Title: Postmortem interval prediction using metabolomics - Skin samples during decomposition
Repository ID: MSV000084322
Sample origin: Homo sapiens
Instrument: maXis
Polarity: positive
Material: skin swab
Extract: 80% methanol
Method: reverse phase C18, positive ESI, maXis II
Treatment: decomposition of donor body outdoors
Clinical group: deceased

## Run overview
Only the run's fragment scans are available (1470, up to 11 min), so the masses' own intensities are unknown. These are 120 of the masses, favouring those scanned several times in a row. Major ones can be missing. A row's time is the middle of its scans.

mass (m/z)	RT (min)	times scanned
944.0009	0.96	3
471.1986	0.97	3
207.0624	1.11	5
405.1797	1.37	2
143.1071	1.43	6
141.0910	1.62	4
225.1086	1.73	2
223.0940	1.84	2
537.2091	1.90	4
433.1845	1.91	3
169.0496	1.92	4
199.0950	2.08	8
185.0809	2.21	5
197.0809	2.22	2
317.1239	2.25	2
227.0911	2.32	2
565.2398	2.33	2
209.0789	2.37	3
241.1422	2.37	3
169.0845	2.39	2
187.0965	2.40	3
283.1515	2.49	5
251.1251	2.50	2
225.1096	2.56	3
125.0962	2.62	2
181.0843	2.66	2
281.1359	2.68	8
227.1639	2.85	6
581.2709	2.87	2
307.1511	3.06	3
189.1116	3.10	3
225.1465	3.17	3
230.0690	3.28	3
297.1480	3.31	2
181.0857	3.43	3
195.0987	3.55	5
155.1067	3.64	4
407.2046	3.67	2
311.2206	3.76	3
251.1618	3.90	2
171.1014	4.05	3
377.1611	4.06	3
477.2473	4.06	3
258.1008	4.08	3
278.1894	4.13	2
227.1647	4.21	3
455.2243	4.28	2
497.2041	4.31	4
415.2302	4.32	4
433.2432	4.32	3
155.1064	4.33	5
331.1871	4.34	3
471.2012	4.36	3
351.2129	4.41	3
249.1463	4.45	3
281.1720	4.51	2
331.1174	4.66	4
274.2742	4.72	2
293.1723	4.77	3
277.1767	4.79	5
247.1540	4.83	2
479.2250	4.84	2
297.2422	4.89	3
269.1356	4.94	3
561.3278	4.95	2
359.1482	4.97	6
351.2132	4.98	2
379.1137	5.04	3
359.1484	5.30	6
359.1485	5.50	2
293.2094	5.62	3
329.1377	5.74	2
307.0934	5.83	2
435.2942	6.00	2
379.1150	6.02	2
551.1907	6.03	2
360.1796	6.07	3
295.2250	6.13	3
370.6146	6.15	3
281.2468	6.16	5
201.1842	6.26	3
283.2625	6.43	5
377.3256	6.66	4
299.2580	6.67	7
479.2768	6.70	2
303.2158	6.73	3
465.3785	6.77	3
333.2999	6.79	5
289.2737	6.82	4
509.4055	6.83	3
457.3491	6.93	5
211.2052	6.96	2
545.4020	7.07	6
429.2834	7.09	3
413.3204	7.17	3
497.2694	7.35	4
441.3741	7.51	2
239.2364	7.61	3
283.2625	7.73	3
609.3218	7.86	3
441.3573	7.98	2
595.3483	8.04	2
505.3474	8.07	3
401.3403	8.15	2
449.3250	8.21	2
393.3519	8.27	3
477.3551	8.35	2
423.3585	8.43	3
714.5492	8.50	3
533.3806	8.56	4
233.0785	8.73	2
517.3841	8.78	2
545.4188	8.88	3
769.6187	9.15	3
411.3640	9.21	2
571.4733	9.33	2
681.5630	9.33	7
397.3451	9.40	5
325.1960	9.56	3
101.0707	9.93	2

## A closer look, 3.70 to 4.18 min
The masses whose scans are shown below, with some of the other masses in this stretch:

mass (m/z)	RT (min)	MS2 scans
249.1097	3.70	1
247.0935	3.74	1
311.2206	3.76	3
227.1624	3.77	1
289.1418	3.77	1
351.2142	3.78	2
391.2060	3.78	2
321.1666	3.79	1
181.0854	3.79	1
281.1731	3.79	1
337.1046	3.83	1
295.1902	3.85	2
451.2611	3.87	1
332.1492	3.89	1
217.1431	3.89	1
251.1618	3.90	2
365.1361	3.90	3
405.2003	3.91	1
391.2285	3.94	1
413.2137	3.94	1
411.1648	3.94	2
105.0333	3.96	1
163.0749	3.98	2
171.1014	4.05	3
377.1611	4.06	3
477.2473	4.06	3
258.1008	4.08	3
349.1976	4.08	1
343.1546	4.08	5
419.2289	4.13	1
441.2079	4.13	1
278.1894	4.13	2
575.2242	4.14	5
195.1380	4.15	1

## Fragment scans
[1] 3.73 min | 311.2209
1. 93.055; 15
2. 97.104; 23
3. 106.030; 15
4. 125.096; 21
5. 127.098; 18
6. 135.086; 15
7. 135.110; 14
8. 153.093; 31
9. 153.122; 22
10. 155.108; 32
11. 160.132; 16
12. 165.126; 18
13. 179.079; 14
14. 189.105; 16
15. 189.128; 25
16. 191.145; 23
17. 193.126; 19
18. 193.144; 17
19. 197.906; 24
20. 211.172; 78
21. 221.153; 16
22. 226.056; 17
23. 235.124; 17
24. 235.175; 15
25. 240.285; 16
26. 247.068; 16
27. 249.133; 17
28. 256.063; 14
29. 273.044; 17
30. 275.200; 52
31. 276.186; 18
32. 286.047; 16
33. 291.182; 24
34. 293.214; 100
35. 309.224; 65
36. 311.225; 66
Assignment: Best ion formula, uncertain: C18H31O4+. Some main peaks are unassigned, so the spectrum may be mixed.

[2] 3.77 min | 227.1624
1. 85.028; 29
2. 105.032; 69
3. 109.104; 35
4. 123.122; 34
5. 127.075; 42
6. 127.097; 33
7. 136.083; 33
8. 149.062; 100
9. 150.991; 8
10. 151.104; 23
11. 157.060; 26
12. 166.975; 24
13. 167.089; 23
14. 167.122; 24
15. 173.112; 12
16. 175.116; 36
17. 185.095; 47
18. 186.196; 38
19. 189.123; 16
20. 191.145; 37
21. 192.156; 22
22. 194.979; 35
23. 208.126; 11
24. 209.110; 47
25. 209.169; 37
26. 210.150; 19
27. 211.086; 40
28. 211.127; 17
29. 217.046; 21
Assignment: Best ion formula, uncertain: C13H23O3+. A better scan would help confirm this. Some main peaks are unassigned, so the spectrum may be mixed.

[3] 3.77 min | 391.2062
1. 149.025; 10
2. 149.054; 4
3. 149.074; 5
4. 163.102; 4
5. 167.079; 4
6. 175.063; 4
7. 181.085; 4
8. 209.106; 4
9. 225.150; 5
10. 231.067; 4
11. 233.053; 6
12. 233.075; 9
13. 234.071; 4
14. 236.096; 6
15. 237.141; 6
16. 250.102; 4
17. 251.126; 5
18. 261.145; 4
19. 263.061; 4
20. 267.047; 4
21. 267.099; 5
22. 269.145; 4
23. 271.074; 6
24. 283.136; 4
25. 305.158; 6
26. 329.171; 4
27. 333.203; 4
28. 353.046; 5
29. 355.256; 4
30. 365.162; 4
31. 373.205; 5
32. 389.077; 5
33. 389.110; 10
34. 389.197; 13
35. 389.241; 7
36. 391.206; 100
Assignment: Best ion formula, uncertain: C20H32NaO6+.

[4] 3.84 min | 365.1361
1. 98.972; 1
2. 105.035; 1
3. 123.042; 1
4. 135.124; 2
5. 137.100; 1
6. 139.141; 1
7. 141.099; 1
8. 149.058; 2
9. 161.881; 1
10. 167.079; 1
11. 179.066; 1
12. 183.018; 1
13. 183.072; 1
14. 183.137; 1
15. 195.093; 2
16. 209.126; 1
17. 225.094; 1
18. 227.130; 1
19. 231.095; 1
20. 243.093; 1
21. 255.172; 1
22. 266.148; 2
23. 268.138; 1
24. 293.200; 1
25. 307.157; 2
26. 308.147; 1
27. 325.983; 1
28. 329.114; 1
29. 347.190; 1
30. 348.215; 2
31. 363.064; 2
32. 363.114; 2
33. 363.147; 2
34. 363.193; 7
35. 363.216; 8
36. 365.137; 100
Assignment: The ion is C20H22NaO5+. Another ion of the same compound would help confirm this.

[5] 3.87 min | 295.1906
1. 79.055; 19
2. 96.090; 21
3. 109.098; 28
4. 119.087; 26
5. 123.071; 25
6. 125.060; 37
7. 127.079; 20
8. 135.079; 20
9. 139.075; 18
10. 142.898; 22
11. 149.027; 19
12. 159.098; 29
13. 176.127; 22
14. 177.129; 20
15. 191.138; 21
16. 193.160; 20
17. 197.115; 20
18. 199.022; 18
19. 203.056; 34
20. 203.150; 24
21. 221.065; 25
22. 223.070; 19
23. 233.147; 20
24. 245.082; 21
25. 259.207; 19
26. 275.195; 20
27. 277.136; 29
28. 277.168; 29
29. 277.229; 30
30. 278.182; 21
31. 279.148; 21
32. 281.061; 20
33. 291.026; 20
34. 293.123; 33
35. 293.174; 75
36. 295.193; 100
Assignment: Best ion formula, uncertain: C17H27O4+. A better scan would help confirm this. Some main peaks are unassigned, so the spectrum may be mixed.

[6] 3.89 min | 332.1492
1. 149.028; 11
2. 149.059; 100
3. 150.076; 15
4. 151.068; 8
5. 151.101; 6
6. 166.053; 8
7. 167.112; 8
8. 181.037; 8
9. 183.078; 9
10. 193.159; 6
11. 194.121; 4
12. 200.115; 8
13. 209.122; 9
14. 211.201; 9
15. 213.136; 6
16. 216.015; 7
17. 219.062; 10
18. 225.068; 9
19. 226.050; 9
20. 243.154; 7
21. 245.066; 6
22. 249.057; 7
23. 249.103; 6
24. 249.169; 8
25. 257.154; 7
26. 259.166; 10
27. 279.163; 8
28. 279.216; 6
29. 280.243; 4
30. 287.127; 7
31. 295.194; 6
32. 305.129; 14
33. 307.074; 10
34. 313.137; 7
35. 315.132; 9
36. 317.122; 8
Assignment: Best ion formula, uncertain: C18H22NO5+. (p = 0.58).
Peak assignments: 149.059: C9H9O2+; 150.076: C5H12NO4+; 257.154: C17H21O2+ (CHNO3 lost); 287.127: C17H19O4+ (CH3NO lost)

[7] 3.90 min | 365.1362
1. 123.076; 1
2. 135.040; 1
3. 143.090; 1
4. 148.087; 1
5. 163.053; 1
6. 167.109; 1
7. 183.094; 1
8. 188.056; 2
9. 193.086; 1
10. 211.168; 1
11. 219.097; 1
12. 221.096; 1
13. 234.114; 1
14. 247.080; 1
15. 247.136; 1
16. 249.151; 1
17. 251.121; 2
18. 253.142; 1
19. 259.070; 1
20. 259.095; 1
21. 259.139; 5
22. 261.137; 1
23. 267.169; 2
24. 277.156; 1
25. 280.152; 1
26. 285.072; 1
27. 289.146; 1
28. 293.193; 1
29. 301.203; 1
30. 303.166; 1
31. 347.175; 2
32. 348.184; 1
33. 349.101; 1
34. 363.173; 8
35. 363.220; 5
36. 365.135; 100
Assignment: Best ion formula, uncertain: C20H22NaO5+. Another ion of the same compound would help confirm this.

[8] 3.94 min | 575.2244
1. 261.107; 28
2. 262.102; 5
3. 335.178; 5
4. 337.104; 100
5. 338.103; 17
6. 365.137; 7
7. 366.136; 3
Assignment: Best ion formula, uncertain: C31H36NaO9+. (p = 0.60).
Peak assignments: 261.107: C13H18NaO4+

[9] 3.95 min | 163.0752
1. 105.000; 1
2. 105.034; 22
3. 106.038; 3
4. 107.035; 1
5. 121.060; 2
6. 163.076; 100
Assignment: Ion C10H11O2+, likely [M+H]+ of C10H10O2; structure open. (p = 0.82).
Possible structures for C10H10O2 [M+H]+ (probability): Allyl benzoate, C=CCOC(=O)c1ccccc1: 7%; Benzoylacetone, CC(=O)CC(=O)c1ccccc1: 7%; 1-(7-methoxycyclohepta-1,3,4,6-tetraen-1-yl)ethanone, COC1=CC=C=CC=C1C(C)=O: 7%; 1-hexa-1,3,5-triynoxybutan-2-ol, C#CC#CC#COCC(O)CC: 4%; not listed: 75%
Peak assignments: 105.034: C7H5O+ (C3H6O lost); 163.076: C10H11O2+ (precursor)

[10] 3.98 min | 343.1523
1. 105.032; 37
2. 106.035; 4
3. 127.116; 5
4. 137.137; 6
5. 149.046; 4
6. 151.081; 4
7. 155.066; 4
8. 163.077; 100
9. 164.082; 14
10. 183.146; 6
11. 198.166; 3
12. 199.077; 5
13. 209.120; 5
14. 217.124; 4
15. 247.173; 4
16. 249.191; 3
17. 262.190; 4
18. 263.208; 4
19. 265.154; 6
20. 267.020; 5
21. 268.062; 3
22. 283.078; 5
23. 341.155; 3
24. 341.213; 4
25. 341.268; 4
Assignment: [M+H]+ of C20H22O5; best candidate, uncertain: Di(propylene glycol) dibenzoate, CC(COCC(C)OC(=O)c1ccccc1)OC(=O)c1ccccc1. A better scan would help confirm this. (p = 0.56).
Possible structures for C20H22O5 [M+H]+ (probability): Di(propylene glycol) dibenzoate, CC(COCC(C)OC(=O)c1ccccc1)OC(=O)c1ccccc1: 56%; 2-(2-benzoyloxypropoxy)propyl benzoate, CC(COC(=O)c1ccccc1)OCC(C)OC(=O)c1ccccc1: 4%; not listed: 40%
Peak assignments: 149.046: C5H9O5+; 163.077: C10H11O2+; 199.077: C13H11O2+

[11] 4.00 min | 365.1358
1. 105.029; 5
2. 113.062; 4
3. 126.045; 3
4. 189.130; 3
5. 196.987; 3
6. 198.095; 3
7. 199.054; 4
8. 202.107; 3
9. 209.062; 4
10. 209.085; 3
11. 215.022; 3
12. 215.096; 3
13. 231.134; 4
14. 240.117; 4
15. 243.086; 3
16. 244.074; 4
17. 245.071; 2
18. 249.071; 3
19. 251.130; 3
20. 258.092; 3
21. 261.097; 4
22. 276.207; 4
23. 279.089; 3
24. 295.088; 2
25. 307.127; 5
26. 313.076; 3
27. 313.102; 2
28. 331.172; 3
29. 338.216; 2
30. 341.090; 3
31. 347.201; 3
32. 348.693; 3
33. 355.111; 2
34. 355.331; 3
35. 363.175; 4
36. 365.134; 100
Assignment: The ion is C20H22NaO5+. Another ion of the same compound would help confirm this.

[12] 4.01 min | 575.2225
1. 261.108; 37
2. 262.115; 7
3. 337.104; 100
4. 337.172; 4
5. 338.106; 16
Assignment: Best ion formula, uncertain: C31H36NaO9+. (p = 0.60).
Peak assignments: 261.108: C13H18NaO4+

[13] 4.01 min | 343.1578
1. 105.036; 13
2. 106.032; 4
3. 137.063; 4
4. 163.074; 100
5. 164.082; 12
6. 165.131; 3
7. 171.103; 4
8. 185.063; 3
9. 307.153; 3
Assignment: Ranked ion formulas (unconfirmed): C18H23N4OS+ 0.22. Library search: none.

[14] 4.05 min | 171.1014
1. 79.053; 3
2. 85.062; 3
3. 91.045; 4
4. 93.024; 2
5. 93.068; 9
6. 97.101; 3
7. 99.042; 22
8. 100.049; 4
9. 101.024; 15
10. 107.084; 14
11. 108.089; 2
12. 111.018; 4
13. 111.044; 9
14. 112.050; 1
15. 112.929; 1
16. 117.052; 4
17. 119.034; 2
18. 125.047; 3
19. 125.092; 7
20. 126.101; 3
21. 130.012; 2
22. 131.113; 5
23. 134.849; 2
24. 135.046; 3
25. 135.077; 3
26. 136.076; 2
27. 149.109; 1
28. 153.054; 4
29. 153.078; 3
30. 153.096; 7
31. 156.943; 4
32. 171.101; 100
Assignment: Ion C9H15O3+, likely [M+H]+ of C9H14O3; structure open. (p = 0.77).
Peak assignments: 79.053: C6H7+ (C3H8O3 lost); 93.068: C7H9+ (C2H6O3 lost); 97.101: C7H13+ (C2H2O3 lost); 99.042: C5H7O2+ (C4H8O lost); 101.024: C4H5O3+ (C5H10 lost); 107.084: C8H11+ (CH2O2 + H2O lost); 111.044: C6H7O2+ (C3H8O lost); 171.101: C9H15O3+ (precursor)

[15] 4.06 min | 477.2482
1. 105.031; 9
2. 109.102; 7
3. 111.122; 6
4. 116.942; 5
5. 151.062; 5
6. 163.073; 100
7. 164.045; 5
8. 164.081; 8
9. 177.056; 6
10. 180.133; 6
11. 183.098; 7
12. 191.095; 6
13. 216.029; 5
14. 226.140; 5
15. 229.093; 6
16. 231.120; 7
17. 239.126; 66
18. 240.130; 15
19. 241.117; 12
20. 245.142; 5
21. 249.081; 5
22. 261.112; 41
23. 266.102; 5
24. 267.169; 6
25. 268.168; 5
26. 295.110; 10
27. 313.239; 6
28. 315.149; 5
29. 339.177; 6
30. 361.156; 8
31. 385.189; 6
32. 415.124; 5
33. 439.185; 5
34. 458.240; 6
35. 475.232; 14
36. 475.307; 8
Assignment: The ion is C26H37O8+. Another ion of the same compound would help confirm this. Some main peaks are unassigned, so the spectrum may be mixed.

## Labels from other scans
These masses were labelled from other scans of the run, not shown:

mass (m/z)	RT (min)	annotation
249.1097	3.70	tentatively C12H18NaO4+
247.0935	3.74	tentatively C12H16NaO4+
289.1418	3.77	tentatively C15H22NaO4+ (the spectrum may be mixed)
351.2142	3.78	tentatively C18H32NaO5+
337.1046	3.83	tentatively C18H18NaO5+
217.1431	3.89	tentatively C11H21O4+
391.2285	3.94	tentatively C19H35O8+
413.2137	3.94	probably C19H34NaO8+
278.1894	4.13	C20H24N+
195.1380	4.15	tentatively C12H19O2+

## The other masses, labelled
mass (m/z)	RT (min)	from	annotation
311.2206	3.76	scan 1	tentatively C18H31O4+ (the spectrum may be mixed)
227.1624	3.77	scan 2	tentatively C13H23O3+ (the spectrum may be mixed)
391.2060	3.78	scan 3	tentatively C20H32NaO6+
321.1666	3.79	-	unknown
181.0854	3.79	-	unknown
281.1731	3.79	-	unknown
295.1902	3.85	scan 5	tentatively C17H27O4+ (the spectrum may be mixed)
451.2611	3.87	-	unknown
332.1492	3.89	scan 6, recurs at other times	tentatively C18H22NO5+ (perhaps background, or a peak's tail)
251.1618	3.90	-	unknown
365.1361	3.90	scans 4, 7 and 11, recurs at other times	probably C20H22NaO5+ (perhaps background, or a peak's tail)
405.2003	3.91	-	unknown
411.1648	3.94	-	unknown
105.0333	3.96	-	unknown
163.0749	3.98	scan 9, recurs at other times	probably C10H10O2 [M+H]+ (perhaps background, or a peak's tail)
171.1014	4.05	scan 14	probably C9H14O3 [M+H]+
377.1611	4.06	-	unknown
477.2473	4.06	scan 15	probably C26H37O8+ (the spectrum may be mixed)
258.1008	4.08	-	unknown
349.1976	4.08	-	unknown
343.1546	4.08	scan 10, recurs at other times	tentatively Di(propylene glycol) dibenzoate, C20H22O5 [M+H]+, usually a lab contaminant (perhaps background, or a peak's tail)
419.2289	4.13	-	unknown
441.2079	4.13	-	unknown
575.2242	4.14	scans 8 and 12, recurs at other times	tentatively C31H36NaO9+ (perhaps background, or a peak's tail)